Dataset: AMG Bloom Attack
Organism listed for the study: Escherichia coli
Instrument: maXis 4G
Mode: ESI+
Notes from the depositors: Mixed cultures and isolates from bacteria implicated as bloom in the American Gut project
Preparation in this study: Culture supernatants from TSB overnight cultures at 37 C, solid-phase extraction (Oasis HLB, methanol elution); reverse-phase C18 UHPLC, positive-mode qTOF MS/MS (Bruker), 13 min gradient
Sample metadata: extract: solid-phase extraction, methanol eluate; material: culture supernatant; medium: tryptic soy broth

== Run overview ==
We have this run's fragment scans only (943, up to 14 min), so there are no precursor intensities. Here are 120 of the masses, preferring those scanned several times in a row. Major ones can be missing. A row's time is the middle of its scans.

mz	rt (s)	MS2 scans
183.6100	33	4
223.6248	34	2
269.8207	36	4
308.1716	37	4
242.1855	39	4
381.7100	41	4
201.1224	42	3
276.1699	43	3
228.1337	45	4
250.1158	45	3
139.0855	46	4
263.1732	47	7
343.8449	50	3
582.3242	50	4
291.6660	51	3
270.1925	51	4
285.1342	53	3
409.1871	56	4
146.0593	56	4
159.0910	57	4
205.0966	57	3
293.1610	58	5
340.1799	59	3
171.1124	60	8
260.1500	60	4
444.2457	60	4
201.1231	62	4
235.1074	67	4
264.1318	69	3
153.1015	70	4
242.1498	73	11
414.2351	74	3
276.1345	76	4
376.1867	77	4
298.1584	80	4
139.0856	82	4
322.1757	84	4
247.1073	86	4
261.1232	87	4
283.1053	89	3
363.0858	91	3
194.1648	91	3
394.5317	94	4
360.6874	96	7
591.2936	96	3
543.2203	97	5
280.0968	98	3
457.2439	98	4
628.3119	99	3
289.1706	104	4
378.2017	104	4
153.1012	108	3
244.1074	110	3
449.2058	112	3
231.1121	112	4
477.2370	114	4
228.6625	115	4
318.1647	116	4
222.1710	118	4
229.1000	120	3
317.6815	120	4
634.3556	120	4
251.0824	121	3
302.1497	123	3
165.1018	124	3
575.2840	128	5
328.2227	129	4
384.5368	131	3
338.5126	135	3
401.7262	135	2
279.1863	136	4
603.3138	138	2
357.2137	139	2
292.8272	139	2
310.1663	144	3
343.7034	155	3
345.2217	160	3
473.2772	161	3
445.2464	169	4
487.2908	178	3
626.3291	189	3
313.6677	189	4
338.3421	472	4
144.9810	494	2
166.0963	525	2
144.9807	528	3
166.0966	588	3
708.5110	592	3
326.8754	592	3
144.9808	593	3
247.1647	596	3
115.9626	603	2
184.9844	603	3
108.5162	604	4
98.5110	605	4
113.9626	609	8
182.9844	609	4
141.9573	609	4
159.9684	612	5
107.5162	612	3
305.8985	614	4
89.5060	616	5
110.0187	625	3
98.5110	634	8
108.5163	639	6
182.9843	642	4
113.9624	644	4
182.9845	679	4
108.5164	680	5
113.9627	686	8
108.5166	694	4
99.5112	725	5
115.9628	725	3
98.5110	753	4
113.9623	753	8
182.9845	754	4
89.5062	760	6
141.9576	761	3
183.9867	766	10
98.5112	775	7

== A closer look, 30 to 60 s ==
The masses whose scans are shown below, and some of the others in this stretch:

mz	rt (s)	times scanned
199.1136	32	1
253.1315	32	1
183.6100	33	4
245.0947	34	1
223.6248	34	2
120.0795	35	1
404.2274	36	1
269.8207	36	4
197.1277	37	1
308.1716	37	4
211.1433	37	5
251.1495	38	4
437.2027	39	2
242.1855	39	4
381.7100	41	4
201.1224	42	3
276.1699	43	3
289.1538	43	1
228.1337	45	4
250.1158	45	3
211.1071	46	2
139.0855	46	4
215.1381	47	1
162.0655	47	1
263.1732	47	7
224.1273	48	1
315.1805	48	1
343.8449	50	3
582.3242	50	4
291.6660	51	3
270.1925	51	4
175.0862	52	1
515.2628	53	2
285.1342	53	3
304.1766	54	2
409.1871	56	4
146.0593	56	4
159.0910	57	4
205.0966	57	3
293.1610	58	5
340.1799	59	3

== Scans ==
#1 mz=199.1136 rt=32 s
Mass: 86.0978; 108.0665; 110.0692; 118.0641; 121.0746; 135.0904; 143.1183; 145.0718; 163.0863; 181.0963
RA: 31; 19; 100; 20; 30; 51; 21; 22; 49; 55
Formula: undetermined. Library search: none.

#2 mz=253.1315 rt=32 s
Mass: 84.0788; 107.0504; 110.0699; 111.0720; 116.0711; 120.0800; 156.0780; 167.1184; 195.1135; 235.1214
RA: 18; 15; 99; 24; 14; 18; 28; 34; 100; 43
Ion formula probably C11H17N4O3+. This scan alone may not settle the call. Estimated probability 0.71.
Possible structures for C11H16N4O3 [M+H]+ (probability):
  Histidylproline, NC(Cc1c[nH]cn1)C(=O)N1CCCC1C(=O)O 0.29
  Pro-His, O=C(O)C(Cc1cnc[nH]1)NC(=O)C1CCCN1 0.03
  none of these 0.68
Peaks:
  195.1135 C10H15N2O2+ loss of CH2N2O
  167.1184 C9H15N2O+ loss of C2H2N2O2
  120.0800 C8H10N+
  116.0711 C5H10NO2+
  110.0699 C5H8N3+
  107.0504 C7H7O+

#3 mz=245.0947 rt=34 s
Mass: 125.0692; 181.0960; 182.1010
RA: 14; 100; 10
[M+H]+ of C10H16N2O3S; a weak lead is Cyclo(L-Pro-OMet), C[S+]([O-])CCC1NC(=O)C2CCCN2C1=O or something close to it. Estimated probability 0.61.
Peaks:
  181.0960 C9H13N2O2+ loss of CH4OS
  125.0692 C6H9N2O+

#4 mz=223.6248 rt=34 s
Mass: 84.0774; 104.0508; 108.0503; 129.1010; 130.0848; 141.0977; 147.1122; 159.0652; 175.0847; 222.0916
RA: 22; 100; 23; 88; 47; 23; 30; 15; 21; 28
Formula: undetermined. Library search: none.

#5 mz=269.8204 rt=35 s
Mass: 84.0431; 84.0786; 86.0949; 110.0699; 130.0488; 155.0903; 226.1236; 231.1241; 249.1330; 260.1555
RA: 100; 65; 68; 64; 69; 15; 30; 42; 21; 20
Formula: undetermined. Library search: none.

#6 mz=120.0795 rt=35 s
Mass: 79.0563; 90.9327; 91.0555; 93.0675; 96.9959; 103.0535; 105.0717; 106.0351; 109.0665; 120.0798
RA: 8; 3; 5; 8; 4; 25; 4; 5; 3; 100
Composition C8H10N+; not identified further. This scan alone may not settle the call.

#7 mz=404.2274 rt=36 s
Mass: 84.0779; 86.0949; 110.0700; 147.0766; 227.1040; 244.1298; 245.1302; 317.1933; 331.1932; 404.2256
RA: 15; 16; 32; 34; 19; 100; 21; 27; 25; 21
Fragments with one fitting formula: 86.0949 C5H12N+. Formula: undetermined. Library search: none.

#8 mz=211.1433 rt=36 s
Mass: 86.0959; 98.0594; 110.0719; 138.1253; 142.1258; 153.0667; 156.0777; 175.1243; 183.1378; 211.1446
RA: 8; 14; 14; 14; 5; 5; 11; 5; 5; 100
Ion formula probably C11H19N2O2+. This scan alone may not settle the call.

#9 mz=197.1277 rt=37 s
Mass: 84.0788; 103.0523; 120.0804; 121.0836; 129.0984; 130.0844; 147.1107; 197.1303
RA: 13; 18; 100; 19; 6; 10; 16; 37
Ion formula probably C10H17N2O2+. This scan alone may not settle the call. Estimated probability 0.85.
Peaks:
  197.1303 C10H17N2O2+ precursor
  130.0844 C6H12NO2+ loss of C4H5N
  120.0804 C8H10N+ loss of C2H7NO2
  103.0523 C8H7+

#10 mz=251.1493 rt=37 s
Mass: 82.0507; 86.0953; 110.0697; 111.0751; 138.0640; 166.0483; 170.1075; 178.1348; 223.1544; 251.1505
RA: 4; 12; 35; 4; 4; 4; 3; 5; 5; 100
Ion formula probably C12H19N4O2+. Estimated probability 0.60.
Peaks:
  251.1505 C12H19N4O2+ precursor
  223.1544 C11H19N4O+ loss of CO
  110.0697 C5H8N3+
  86.0953 C5H12N+

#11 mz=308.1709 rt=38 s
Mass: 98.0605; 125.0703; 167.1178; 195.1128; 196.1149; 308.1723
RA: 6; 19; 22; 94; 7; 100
C14H22N5O3+; most likely C14H21N5O3 as [M+H]+. No structure assigned. Estimated probability 0.79.
Peaks:
  308.1723 C14H22N5O3+ precursor
  195.1128 C10H15N2O2+
  167.1178 C9H15N2O+
  125.0703 C6H9N2O+
  98.0605 C5H8NO+

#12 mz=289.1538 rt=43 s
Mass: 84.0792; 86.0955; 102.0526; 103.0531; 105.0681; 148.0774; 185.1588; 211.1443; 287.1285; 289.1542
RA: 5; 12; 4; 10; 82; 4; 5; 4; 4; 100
Ion formula probably C16H21N2O3+. This scan alone may not settle the call. Estimated probability 0.74.
Peaks:
  289.1542 C16H21N2O3+ precursor
  105.0681 C8H9+
  103.0531 C8H7+
  86.0955 C5H12N+
  84.0792 C5H10N+

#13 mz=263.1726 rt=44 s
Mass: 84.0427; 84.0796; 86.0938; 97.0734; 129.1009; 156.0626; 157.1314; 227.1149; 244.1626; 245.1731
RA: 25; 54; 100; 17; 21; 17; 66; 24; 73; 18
Fragments with one fitting formula: 84.0796 C5H10N+. Formula: undetermined. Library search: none.

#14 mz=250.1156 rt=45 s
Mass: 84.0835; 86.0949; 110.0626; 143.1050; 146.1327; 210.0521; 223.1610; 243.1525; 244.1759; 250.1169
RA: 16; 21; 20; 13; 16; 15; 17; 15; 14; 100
Composition C10H17N3NaO3+; not identified further. Another ion of the same compound would help confirm this. Some main peaks are unassigned, so the spectrum may be mixed.

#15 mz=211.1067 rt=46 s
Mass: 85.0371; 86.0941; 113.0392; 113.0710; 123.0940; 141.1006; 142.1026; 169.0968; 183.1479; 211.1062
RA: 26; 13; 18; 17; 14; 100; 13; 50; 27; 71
Composition C10H15N2O3+; not identified further. This scan alone may not settle the call. Estimated probability 0.96.
Possible structures for C10H14N2O3 [M+H]+ (probability):
  1-acetyl-3-(2-methylpropylidene)piperazine-2,5-dione, CC(=O)N1CC(=O)NC(=CC(C)C)C1=O 0.11
  none of these 0.89
Peaks:
  211.1062 C10H15N2O3+ precursor
  169.0968 C8H13N2O2+ loss of C2H2O
  141.1006 C7H13N2O+ loss of C3H2O2
  113.0710 C5H9N2O+ loss of C5H6O2
  113.0392 C9H5+

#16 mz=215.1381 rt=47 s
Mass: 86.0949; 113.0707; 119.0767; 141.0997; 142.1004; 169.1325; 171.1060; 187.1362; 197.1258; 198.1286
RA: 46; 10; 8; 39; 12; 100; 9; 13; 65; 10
C10H19N2O3+; most likely C10H18N2O3 as [M+H]+. No structure assigned. Estimated probability 0.70.
Peaks:
  169.1325 C9H17N2O+ loss of CH2O2
  113.0707 C5H9N2O+
  86.0949 C5H12N+

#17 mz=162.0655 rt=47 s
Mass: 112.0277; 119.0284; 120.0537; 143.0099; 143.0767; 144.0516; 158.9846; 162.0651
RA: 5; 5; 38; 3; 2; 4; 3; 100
C8H8N3O+; most likely C8H7N3O as [M+H]+. No structure assigned. This scan alone may not settle the call. Estimated probability 0.91.
Possible structures for C8H7N3O [M+H]+ (probability):
  4-Acetylimidazo[4,5-c]pyridine, CC(=O)c1nccc2nc[nH]c12 0.12
  1-(7H-pyrrolo[2,3-d]pyrimidin-2-yl)ethanone, CC(=O)c1ncc2cc[nH]c2n1 0.05
  none of these 0.83
Peaks:
  162.0651 C8H8N3O+ precursor
  120.0537 C6H6N3+ loss of C2H2O

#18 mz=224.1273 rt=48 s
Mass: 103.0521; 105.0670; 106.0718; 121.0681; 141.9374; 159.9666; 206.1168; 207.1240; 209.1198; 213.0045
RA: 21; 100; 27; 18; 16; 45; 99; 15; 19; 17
Composition C12H18NO3+; not identified further. This scan alone may not settle the call. Some main peaks are unassigned, so the spectrum may be mixed.

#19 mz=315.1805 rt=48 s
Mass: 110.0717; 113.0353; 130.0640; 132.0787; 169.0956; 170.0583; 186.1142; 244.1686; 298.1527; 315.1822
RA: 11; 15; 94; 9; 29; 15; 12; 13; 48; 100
Ion formula probably C16H27O6+. The call may need more than this one scan.

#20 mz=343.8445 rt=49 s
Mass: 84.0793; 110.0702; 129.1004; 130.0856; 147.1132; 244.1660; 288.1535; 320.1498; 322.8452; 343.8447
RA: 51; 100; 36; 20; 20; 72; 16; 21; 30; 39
Fragments with one fitting formula: 84.0793 C5H10N+. Formula: undetermined. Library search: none.

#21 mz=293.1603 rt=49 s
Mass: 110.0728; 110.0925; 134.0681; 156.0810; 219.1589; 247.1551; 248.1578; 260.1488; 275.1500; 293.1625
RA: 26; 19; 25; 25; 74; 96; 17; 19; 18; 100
C14H21N4O3+; most likely C14H20N4O3 as [M+H]+. No structure assigned. Estimated probability 0.70. Likely class: Carboxylic acids and derivatives. This scan alone may not settle the call.
Peaks:
  293.1625 C14H21N4O3+ precursor
  275.1500 C14H19N4O2+ loss of H2O
  247.1551 C13H19N4O+ loss of CH2O2
  219.1589 C12H19N4+ loss of C2H2O3
  156.0810 C11H10N+

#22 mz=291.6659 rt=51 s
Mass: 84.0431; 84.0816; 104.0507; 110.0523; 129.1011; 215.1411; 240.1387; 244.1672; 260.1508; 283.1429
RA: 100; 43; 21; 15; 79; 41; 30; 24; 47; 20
Fragments with one fitting formula: 84.0816 C5H10N+. Formula: undetermined. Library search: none.

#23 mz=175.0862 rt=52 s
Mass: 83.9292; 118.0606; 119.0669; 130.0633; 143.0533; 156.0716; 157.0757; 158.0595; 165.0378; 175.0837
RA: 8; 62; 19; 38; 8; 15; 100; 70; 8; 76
Mass differences fit NH3 to 158.0595, H2O to 157.0757, CH3NO to 130.0633. Formula: undetermined. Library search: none.

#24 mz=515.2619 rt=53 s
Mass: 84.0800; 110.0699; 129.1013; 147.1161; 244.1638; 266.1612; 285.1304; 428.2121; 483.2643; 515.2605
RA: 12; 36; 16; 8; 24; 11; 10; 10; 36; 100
Fragments with one fitting formula: 84.0800 C5H10N+. Formula: undetermined. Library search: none.

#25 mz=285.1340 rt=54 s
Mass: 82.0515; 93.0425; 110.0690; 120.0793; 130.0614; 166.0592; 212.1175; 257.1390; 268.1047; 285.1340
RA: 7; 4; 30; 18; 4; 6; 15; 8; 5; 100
Composition C15H17N4O2+; not identified further. Estimated probability 1.00. Likely class: Carboxylic acids and derivatives.
Peaks:
  285.1340 C15H17N4O2+ precursor
  268.1047 C15H14N3O2+ loss of NH3
  257.1390 C14H17N4O+ loss of CO
  212.1175 C13H14N3+ loss of C2H3NO2
  166.0592 C7H8N3O2+
  130.0614 C4H8N3O2+
  120.0793 C8H10N+

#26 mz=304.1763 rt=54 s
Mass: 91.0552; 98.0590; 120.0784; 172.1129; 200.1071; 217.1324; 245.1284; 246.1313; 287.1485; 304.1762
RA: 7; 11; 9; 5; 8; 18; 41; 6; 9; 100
Likely N=C(N)NCCCC1NC(=O)C(Cc2ccccc2)NC1=O or a close isomer (C15H21N5O2, [M+H]+). Estimated probability 0.72.
Peaks:
  304.1762 C15H22N5O2+ precursor
  287.1485 C15H19N4O2+ loss of NH3
  245.1284 C14H17N2O2+ loss of CH5N3
  217.1324 C13H17N2O+ loss of C2H5N3O
  200.1071 C13H14NO+
  172.1129 C12H14N+
  98.0590 C5H8NO+
  91.0552 C7H7+

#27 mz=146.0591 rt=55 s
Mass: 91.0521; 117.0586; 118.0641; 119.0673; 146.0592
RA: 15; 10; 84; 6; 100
Composition C9H8NO+; not identified further. This scan alone may not settle the call. Estimated probability 0.94.
Peaks:
  146.0592 C9H8NO+ precursor
  118.0641 C8H8N+ loss of CO

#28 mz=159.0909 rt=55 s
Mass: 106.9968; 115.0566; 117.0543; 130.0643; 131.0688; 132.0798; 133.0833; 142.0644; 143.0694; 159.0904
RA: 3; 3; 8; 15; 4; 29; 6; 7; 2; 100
C10H11N2+; most likely C10H10N2 as [M+H]+. No structure assigned. This scan alone may not settle the call. Estimated probability 0.78.
Possible structures for C10H10N2 [M+H]+ (probability):
  1,2,3,4-tetrahydropyrrolo[2,3-b]indole, c1ccc2c3c([nH]c2c1)NCC3 0.31
  2-(1H-indol-3-yl)ethanimine, N=CCc1c[nH]c2ccccc12 0.05
  none of these 0.64
Peaks:
  159.0904 C10H11N2+ precursor
  142.0644 C10H8N+ loss of NH3
  132.0798 C9H10N+ loss of HCN
  130.0643 C9H8N+ loss of CH3N

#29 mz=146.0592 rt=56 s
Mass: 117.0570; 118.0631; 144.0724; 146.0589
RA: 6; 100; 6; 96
Composition C9H8NO+; not identified further. This scan alone may not settle the call.

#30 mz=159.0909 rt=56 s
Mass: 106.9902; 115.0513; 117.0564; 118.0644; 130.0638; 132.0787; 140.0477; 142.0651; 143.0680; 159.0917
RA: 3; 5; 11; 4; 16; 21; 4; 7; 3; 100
Composition C10H11N2+; not identified further. This scan alone may not settle the call.

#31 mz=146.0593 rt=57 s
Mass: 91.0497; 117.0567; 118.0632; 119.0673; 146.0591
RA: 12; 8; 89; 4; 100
Composition C9H8NO+; not identified further. This scan alone may not settle the call. Estimated probability 0.98.
Peaks:
  146.0591 C9H8NO+ precursor
  118.0632 C8H8N+ loss of CO

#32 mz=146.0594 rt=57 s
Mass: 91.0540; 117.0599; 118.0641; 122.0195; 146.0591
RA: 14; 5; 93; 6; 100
Composition C9H8NO+; not identified further. This scan alone may not settle the call. Estimated probability 0.97.
Peaks:
  146.0591 C9H8NO+ precursor
  118.0641 C8H8N+ loss of CO
  91.0540 C7H7+ loss of C2HNO

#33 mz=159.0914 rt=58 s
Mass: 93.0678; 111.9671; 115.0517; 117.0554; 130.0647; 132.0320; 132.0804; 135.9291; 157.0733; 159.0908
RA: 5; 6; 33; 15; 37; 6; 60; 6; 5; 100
Composition C10H11N2+; not identified further. This scan alone may not settle the call. Estimated probability 0.98.
Possible structures (probability):
  1,2,3,4-tetrahydropyrrolo[2,3-b]indole, c1ccc2c3c([nH]c2c1)NCC3 as [M+H]+ 0.17
  2-amino-1-(1H-indol-3-yl)ethanol, NCC(O)c1c[nH]c2ccccc12 as [M+H-H2O]+ 0.03
  none of these 0.80
Peaks:
  159.0908 C10H11N2+ precursor
  132.0804 C9H10N+ loss of HCN
  130.0647 C9H8N+ loss of CH3N

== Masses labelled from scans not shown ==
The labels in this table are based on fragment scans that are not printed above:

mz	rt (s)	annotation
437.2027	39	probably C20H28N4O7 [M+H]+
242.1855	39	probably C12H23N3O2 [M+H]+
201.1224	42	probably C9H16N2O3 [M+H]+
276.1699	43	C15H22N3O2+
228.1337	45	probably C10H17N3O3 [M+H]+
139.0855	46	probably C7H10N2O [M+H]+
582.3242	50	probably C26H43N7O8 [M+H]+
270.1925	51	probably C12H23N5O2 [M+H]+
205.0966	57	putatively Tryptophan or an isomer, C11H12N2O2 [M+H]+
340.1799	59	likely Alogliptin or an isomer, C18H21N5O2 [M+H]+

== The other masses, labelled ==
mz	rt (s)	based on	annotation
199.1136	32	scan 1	unlabelled
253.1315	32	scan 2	tentatively C11H17N4O3+
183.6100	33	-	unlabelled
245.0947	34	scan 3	tentatively Cyclo(L-Pro-OMet) or an isomer, C10H16N2O3S [M+H]+
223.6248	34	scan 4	unlabelled
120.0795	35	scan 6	probably C8H10N+
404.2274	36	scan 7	unlabelled
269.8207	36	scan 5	unlabelled
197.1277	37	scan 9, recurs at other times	tentatively C10H17N2O2+ (perhaps background, or a peak's tail)
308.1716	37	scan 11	probably C14H21N5O3 [M+H]+
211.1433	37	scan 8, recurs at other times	tentatively C11H19N2O2+ (perhaps background, or a peak's tail)
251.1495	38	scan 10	tentatively C12H19N4O2+
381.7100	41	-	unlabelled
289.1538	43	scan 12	tentatively C16H21N2O3+
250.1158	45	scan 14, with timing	probably [M+Na]+ of the molecule that gives 228.1337 (C10H17N3O3)
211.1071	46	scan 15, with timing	probably [M+H-NH3]+ of the molecule that gives 228.1337 (C10H17N3O3)
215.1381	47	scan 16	probably C10H18N2O3 [M+H]+
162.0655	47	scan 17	probably C8H7N3O [M+H]+
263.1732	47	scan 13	unlabelled
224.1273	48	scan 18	probably C12H18NO3+ (the spectrum may be mixed)
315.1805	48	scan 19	tentatively C16H27O6+
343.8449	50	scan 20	unlabelled
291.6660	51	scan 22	unlabelled
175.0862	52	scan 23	unlabelled
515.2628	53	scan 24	unlabelled
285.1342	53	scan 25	C15H17N4O2+
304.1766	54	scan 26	likely N=C(N)NCCCC1NC(=O)C(Cc2ccccc2)NC1=O or an isomer, C15H21N5O2 [M+H]+
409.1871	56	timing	probably [2M+H]+ of the molecule that gives 205.0966 (putatively Tryptophan or an isomer)
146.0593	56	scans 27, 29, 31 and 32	probably C9H8NO+
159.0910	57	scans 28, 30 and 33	probably C10H10N2 [M+H]+
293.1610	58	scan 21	probably C14H20N4O3 [M+H]+

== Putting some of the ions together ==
- At 45 s, 3 masses probably come from one molecule, C10H17N3O3: 228.1337 [M+H]+, 250.1158 [M+Na]+ and 211.1071 [M+H-NH3]+.
- At 57 s, 2 masses probably come from one molecule, putatively Tryptophan or an isomer (C11H12N2O2): 205.0966 [M+H]+ and 409.1871 [2M+H]+.